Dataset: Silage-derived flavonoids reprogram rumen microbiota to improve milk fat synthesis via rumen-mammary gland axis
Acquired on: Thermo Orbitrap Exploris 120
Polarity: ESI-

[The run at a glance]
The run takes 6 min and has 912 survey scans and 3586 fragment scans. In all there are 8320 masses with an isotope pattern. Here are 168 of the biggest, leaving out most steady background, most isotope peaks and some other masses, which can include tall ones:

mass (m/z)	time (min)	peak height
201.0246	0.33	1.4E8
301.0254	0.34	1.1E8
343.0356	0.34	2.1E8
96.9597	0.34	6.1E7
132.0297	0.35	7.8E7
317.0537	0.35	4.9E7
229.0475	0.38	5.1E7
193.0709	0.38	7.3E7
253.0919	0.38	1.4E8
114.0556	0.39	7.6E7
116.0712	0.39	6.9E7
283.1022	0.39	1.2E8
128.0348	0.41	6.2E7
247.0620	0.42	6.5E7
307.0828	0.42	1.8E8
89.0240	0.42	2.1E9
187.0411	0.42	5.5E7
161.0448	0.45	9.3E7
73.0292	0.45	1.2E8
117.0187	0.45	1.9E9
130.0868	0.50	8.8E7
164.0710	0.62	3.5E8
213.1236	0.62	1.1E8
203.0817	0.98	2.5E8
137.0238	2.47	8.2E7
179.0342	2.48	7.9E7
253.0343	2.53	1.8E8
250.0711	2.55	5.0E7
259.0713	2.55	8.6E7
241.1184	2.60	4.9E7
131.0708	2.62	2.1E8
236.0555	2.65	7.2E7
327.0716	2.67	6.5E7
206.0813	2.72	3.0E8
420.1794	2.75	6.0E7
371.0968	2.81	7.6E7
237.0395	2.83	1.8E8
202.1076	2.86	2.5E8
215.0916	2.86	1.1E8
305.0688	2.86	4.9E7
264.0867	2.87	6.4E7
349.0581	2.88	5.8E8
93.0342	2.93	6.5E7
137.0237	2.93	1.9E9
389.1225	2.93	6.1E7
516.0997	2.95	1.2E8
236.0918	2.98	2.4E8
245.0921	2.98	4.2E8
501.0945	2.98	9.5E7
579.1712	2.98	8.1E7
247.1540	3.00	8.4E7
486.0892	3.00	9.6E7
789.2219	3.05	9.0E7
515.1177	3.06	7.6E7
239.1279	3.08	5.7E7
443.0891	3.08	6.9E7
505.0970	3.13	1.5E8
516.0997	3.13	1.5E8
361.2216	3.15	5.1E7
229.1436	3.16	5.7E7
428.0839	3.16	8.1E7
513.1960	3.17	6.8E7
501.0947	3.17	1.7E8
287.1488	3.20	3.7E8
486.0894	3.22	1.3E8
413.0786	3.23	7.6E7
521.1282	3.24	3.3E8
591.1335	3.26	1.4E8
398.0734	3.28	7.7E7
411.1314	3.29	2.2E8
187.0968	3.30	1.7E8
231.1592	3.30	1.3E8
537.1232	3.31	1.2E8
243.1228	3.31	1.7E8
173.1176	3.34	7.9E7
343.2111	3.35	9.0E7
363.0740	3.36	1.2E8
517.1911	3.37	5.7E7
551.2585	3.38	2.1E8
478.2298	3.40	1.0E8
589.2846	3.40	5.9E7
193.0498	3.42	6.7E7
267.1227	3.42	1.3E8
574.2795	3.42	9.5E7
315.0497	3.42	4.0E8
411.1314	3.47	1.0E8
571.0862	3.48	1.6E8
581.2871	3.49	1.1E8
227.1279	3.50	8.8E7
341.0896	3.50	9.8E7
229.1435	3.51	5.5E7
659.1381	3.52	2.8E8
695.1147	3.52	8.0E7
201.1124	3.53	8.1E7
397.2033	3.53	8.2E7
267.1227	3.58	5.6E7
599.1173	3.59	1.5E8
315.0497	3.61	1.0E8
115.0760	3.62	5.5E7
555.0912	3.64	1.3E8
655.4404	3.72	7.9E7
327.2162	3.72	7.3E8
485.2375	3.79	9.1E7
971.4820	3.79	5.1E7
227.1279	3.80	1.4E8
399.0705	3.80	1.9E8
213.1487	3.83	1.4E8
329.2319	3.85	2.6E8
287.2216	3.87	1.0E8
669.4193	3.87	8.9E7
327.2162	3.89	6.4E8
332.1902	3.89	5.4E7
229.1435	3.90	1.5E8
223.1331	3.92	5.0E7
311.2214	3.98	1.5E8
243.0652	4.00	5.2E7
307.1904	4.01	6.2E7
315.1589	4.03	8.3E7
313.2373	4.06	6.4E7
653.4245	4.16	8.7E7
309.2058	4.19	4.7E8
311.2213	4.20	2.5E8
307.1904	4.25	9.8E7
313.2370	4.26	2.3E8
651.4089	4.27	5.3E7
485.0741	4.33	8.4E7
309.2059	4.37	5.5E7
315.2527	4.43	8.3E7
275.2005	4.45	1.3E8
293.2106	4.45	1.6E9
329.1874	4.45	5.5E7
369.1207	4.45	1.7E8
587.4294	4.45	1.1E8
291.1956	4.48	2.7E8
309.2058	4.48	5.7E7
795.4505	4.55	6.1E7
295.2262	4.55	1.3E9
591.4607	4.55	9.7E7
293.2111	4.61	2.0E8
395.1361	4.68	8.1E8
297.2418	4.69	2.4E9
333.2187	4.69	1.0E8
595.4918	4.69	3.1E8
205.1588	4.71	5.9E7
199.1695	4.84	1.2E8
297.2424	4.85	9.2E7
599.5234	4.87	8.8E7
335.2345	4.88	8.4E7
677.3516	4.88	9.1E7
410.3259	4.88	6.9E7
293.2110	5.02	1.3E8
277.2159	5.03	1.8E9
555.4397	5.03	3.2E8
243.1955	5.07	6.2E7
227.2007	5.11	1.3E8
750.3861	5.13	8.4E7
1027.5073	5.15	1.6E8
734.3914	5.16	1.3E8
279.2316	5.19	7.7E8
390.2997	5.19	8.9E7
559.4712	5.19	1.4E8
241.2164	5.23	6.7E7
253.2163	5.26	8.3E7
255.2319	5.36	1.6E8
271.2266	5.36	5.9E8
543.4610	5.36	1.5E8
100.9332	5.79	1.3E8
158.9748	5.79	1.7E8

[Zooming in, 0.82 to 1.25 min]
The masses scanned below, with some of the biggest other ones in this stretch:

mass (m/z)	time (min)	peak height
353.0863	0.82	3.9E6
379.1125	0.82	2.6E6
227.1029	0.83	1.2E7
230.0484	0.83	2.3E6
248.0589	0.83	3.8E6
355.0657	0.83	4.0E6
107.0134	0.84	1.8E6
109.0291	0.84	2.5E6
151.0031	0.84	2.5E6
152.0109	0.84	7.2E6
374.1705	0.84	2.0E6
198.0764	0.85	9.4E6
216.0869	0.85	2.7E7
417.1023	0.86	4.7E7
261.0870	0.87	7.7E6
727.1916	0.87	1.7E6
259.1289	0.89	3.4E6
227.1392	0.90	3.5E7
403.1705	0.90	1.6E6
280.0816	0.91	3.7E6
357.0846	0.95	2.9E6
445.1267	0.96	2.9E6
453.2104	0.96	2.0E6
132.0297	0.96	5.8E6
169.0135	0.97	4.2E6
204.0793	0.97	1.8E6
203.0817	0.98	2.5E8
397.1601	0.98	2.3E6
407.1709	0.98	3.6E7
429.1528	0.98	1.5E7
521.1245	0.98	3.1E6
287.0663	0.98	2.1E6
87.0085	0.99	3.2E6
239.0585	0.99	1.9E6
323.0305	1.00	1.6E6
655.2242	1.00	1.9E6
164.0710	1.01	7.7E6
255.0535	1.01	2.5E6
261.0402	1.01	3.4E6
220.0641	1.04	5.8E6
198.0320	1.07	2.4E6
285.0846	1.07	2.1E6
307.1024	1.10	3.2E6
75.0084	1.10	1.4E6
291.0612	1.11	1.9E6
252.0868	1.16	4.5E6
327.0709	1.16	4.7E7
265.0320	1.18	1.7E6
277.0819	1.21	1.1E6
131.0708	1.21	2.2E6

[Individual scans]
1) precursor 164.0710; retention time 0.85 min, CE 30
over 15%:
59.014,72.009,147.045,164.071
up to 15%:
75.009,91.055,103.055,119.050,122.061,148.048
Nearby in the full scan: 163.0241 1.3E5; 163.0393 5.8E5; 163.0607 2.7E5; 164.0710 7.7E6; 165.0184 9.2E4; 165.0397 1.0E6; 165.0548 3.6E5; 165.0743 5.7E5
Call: Phenylalanine, C9H11NO2, [M-H]-, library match (level 2). SMILES c1cccc(CC(N)C(=O)O)c1 Regioisomers cannot be ruled out by MS2.
Peak assignments: 164.071 = C9H10NO2- (precursor) | 147.045 = C9H7O2- | 91.055 = C7H7- (piece *Cc1ccccc1) | 72.009 = C2H2NO2-

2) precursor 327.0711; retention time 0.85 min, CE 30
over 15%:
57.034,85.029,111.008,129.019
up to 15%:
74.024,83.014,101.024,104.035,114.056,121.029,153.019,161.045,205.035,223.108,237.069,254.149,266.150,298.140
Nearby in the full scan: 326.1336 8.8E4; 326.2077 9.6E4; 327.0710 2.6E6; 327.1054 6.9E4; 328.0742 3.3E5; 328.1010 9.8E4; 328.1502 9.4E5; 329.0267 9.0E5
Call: Likely formula C14H16O9 ([M-H]-, ion C14H15O9-).
Peak assignments: 205.035 = C7H9O7- | 129.019 = C5H5O4- | 121.029 = C7H5O2- | 111.008 = C5H3O3- | 101.024 = C4H5O3- | 85.029 = C4H5O2- | 57.034 = C3H5O-

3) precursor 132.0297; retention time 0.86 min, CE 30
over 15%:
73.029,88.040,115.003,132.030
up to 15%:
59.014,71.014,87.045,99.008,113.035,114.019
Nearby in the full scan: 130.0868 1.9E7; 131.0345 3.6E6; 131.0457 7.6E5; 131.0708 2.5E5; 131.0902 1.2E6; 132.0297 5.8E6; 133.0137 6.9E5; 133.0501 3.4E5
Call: Ion formula C4H6NO4-; adduct and structure open.
Peak assignments: 132.030 = C4H6NO4- (precursor) | 115.003 = C4H3O4- | 114.019 = C4H4NO3- | 88.040 = C3H6NO2- | 73.029 = C3H5O2- | 71.014 = C3H3O2-

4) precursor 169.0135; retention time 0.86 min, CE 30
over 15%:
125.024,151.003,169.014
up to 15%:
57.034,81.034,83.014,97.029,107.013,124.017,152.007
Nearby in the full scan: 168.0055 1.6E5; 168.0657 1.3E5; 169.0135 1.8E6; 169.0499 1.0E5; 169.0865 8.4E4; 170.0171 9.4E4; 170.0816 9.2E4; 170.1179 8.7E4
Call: Ion formula C7H5O5-; adduct and structure open.
Peak assignments: 169.014 = C7H5O5- (precursor) | 125.024 = C6H5O3- | 97.029 = C5H5O2- | 83.014 = C4H3O2- | 81.034 = C5H5O-

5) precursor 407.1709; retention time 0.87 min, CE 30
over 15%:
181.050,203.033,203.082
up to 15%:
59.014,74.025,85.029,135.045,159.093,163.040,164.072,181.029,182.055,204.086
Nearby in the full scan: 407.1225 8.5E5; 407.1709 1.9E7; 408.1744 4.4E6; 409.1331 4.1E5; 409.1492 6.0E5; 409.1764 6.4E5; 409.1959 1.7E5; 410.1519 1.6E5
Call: Ion formula C22H23N4O4-; adduct and structure open. This ion alone may not settle the call.
Peak assignments: 203.082 = C11H11N2O2- | 203.033 = C9H5N3O3-• | 181.050 = C9H9O4- | 163.040 = C9H7O3- | 135.045 = C8H7O2-

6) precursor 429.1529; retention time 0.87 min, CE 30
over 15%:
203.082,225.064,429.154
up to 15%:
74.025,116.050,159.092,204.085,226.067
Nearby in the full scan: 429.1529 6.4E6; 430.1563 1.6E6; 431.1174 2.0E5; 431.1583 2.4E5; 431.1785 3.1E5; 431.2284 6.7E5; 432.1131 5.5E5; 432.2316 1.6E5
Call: [2M+Na-2H]-, C11H12N2O2, NC(Cc1c[nH]c2ccccc12)C(=O)O, Tryptophan [level 2].
Peak assignments: 429.154 = C22H22N4NaO4- (precursor) | 225.064 = C11H10N2NaO2- | 203.082 = C11H11N2O2- | 159.092 = C10H11N2- (piece *C(N)Cc1c[nH]c2ccccc12) | 116.050 = C8H6N- (piece *c1c[nH]c2ccccc12)

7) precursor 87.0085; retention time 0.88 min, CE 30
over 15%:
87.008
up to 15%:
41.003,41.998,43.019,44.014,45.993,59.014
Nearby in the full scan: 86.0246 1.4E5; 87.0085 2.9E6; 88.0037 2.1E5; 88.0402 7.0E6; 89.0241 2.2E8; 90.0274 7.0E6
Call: Ion formula C3H3O3-; adduct and structure open.
Peak assignments: 87.008 = C3H3O3- (precursor) | 59.014 = C2H3O2- | 43.019 = C2H3O- | 41.003 = C2HO-

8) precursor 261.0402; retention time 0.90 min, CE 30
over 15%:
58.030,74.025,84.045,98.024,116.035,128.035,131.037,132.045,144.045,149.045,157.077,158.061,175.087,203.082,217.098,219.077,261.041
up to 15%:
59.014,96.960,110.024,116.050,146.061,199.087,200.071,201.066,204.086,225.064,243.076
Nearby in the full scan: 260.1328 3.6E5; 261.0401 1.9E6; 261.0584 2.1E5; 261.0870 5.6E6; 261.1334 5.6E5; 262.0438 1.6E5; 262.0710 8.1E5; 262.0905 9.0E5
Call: Low-mass fragments fit 128.035 C5H6NO3-, 116.035 C4H6NO3-, 110.024 C5H4NO2-, 98.024 C4H4NO2-, 84.045 C4H6NO-, 74.025 C2H4NO2-, 59.014 C2H3O2-, 58.030 C2H4NO-. Commonly read as 74.025 (glycinate), though other structures fit. The spectrum may be mixed.

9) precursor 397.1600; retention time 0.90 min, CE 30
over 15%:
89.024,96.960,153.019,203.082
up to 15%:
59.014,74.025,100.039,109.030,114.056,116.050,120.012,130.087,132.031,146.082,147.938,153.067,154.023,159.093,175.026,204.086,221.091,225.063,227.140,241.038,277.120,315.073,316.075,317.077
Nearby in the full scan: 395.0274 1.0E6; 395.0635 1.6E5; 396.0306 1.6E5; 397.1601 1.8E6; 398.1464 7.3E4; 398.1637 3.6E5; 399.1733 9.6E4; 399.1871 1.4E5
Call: Low-mass fragments fit 116.050 C8H6N-, 109.030 C6H5O2-, 89.024 C3H5O3-, 74.025 C2H4NO2-. Commonly read as 89.024 (lactate), though other structures fit.

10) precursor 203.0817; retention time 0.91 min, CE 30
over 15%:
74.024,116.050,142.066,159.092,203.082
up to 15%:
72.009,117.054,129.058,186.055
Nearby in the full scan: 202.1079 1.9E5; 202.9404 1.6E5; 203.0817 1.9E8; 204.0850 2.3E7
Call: Appears at about the same time as scan 6, and together they fit one molecule, C11H12N2O2, as [2M+Na-2H]- there and [M-H]- here. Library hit: Tryptophan; C11H12N2O2; [M-H]-; NC(Cc1c[nH]c2ccccc12)C(=O)O. Isomers are not excluded.
Peak assignments: 203.082 = C11H11N2O2- (precursor) | 186.055 = C11H8NO2- | 159.092 = C10H11N2- | 142.066 = C10H8N- | 116.050 = C8H6N- (piece *c1c[nH]c2ccccc12) | 74.024 = C2H4NO2- glycinate | 72.009 = C2H2NO2-

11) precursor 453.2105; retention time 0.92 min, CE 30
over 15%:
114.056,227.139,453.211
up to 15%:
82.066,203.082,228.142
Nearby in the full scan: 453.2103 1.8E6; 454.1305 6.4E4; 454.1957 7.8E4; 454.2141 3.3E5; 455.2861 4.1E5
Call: Ranked ion formulas (unconfirmed): C17H34N4O8P- 0.68. If C17H34N4O8P-: assigned product ions: 227.139 C11H19N2O3-, 203.082 C11H11N2O2-, 114.056 C5H8NO2-, 82.066 C5H8N-.

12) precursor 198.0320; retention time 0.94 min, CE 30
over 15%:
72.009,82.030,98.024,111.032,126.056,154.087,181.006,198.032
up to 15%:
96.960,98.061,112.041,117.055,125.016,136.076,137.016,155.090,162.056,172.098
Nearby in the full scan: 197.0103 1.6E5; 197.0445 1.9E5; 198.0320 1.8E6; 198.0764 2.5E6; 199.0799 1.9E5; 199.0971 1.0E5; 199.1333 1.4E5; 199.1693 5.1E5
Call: Likely formula C9H10ClNO2 ([M-H]-, ion C9H9ClNO2-). Class: Carboxylic acids and derivatives. The spectrum may be mixed.
Structure candidates for C9H10ClNO2 [M-H]-, most likely first: 0.49 2-Chloro-phenylalanine, NC(Cc1ccccc1Cl)C(=O)O | 0.05 3-chloro-phenylalanine, NC(Cc1cccc(Cl)c1)C(=O)O | 0.04 Fenclonine, NC(Cc1ccc(Cl)cc1)C(=O)O | 0.42 not listed
Peak assignments: 198.032 = C9H9ClNO2- (precursor) | 181.006 = C9H6ClO2- | 162.056 = C9H8NO2- | 137.016 = C8H6Cl- | 126.056 = C6H8NO2- | 125.016 = C7H6Cl- | 112.041 = C5H6NO2- | 111.032 = C5H5NO2-• | 98.024 = C4H4NO2- | 82.030 = C4H4NO- | 72.009 = C2H2NO2-

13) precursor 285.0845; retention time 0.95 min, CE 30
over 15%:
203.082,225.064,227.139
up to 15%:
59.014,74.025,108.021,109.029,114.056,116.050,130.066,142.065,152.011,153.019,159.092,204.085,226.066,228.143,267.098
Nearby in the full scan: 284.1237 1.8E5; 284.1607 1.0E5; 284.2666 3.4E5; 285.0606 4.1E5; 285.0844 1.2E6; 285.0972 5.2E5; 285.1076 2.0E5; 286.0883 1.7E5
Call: Neutral losses: C2H4O2 to 225.064. Low-mass fragments fit 159.092 C10H11N2-, 116.050 C8H6N-, 114.056 C5H8NO2-, 74.025 C2H4NO2-.

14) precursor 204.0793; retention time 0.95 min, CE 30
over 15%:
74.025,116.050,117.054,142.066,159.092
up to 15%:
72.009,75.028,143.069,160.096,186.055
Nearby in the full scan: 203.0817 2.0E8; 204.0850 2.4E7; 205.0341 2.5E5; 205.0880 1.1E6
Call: Low-mass fragments fit 142.066 C10H8N-, 116.050 C8H6N-, 74.025 C2H4NO2-. Commonly read as 74.025 (glycinate), though other structures fit. The spectrum may be mixed.

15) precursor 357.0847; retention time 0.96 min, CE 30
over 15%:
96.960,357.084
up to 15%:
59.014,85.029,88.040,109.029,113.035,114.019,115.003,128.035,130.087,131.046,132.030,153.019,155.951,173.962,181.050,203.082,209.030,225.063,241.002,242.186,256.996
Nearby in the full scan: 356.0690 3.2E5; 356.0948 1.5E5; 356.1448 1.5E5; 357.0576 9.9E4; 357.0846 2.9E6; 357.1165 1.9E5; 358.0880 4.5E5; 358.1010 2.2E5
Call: Low-mass fragments fit 130.087 C6H12NO2-, 128.035 C5H6NO3-, 88.040 C3H6NO2-, 85.029 C4H5O2-.

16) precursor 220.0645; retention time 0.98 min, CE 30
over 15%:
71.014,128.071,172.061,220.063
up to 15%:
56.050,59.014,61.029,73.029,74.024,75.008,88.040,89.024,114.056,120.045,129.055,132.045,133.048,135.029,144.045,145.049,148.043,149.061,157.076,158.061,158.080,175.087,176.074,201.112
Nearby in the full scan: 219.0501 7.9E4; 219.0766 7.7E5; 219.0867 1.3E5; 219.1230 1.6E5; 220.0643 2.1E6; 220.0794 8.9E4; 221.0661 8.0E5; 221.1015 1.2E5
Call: Neutral losses: CO2 to 176.074, CH4S to 172.061. Low-mass fragments fit 172.061 C7H10NO4-, 157.076 C10H9N2-, 129.055 C6H9O3-, 128.071 C6H10NO2-, 89.024 C3H5O3-, 88.040 C3H6NO2-, 74.024 C2H4NO2-, 73.029 C3H5O2-, 71.014 C3H3O2-, 61.029 C2H5O2-, 59.014 C2H3O2-, 56.050 C3H6N-.

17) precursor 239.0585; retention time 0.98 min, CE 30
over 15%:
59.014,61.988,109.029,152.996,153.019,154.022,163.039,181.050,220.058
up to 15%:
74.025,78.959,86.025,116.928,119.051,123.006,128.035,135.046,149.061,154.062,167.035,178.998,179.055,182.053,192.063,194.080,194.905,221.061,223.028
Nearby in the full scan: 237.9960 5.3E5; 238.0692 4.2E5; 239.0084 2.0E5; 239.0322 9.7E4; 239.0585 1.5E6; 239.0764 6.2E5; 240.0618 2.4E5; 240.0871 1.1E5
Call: Ion formula C11H12ClN2O2-; adduct and structure open. This ion alone may not settle the call. Some main peaks are unassigned, so the spectrum may be mixed.

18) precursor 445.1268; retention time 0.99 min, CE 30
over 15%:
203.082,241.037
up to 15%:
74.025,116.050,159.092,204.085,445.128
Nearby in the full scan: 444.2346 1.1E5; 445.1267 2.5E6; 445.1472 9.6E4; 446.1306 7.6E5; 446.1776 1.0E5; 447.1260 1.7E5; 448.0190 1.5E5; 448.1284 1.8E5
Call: Ranked ion formulas (unconfirmed): C18H25N2O9S- 0.86. Top candidate: [M-H]- of C18H26N2O9S. If C18H25N2O9S-: assigned product ions: 241.037 C7H13O7S-, 203.082 C11H11N2O2-, 159.092 C10H11N2-, 116.050 C8H6N-.

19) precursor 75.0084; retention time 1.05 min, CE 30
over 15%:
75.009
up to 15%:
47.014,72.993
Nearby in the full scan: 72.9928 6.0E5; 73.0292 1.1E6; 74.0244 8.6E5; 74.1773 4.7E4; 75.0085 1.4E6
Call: Ion formula C2H3O3-; adduct and structure open. May be an in-source fragment.

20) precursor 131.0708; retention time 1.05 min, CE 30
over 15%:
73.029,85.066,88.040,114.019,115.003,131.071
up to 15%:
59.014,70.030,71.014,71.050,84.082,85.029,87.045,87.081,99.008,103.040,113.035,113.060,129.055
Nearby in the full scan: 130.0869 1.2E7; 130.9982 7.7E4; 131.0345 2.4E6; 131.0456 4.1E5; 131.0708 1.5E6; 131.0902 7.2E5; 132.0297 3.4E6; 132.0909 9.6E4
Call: Ion formula C6H11O3-; adduct and structure open. The spectrum may be mixed.

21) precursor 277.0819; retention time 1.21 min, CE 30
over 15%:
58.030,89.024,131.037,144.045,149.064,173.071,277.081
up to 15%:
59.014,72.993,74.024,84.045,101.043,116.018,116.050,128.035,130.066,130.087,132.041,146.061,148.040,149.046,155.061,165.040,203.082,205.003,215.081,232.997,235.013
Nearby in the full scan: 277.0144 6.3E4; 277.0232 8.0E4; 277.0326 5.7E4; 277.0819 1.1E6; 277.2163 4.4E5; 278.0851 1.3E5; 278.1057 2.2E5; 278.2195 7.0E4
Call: Ion formula probably C13H13N2O5-.
Peak assignments: 277.081 = C13H13N2O5- (precursor) | 215.081 = C12H11N2O2- | 203.082 = C11H11N2O2- | 173.071 = C10H9N2O- | 155.061 = C10H7N2- | 149.046 = C5H9O5- | 148.040 = C8H6NO2- | 146.061 = C9H8NO- | 144.045 = C9H6NO- | 131.037 = C8H5NO-• | 130.066 = C9H8N- | 128.035 = C5H6NO3- | 116.050 = C8H6N- | 89.024 = C3H5O3- | 84.045 = C4H6NO- | 74.024 = C2H4NO2- | 72.993 = C2HO3- | 59.014 = C2H3O2- | 58.030 = C2H4NO-

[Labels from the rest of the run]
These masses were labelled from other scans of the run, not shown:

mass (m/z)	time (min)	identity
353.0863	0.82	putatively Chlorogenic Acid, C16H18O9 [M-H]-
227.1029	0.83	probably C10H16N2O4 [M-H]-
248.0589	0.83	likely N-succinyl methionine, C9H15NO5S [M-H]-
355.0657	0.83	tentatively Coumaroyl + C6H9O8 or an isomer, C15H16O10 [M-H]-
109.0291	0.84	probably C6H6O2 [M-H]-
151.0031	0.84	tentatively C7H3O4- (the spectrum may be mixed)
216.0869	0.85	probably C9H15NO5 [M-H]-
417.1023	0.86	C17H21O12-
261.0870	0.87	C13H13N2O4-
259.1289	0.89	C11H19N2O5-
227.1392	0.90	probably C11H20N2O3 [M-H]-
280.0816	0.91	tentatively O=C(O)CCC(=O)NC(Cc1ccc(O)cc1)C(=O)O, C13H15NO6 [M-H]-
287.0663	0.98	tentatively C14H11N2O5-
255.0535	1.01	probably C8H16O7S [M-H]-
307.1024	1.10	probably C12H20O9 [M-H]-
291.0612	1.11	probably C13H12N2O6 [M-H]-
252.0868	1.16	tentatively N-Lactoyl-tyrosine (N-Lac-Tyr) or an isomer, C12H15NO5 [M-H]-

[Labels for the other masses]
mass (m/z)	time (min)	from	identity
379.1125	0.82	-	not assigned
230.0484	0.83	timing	probably [M-H-H2O]- of the molecule that gives 248.0589 (likely N-succinyl methionine)
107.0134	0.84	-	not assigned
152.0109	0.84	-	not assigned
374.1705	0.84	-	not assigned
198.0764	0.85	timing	probably [M-H-H2O]- of the molecule that gives 216.0869 (C9H15NO5)
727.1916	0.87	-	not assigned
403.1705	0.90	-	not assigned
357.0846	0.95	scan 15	not assigned
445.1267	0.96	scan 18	not assigned
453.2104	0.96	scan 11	not assigned
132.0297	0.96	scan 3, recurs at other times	C4H6NO4- (perhaps background, or a peak's tail)
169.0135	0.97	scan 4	C7H5O5-
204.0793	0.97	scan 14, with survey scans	probably an isotope peak of 203.0817
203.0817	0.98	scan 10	putatively Tryptophan, C11H12N2O2 [M-H]-
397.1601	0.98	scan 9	not assigned
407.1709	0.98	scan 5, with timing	probably [2M-H]- of the molecule that gives 203.0817 (putatively Tryptophan)
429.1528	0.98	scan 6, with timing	probably [2M+Na-2H]- of the molecule that gives 203.0817 (putatively Tryptophan)
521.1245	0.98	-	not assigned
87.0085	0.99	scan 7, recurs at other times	C3H3O3- (perhaps background, or a peak's tail)
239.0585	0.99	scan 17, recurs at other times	probably C11H12ClN2O2- (the spectrum may be mixed) (perhaps background, or a peak's tail)
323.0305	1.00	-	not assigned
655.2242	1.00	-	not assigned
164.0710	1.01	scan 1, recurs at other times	putatively Phenylalanine, C9H11NO2 [M-H]- (perhaps background, or a peak's tail)
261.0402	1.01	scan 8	not assigned
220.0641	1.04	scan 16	not assigned
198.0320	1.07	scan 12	probably C9H10ClNO2 [M-H]- (the spectrum may be mixed)
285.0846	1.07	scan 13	not assigned
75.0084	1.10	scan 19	probably C2H3O3-
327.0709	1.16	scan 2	probably C14H16O9 [M-H]-
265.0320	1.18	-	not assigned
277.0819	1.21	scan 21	tentatively C13H13N2O5-
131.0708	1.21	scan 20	probably C6H11O3- (the spectrum may be mixed)

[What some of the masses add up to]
- At 0.83 min, 2 masses probably come from one molecule, likely N-succinyl methionine (C9H15NO5S): 248.0589 [M-H]- and 230.0484 [M-H-H2O]-.
- At 0.85 min, 2 masses probably come from one molecule, C9H15NO5: 216.0869 [M-H]- and 198.0764 [M-H-H2O]-.
- At 0.98 min, 3 masses probably come from one molecule, putatively Tryptophan (C11H12N2O2): 203.0817 [M-H]-, 407.1709 [2M-H]- and 429.1528 [2M+Na-2H]-.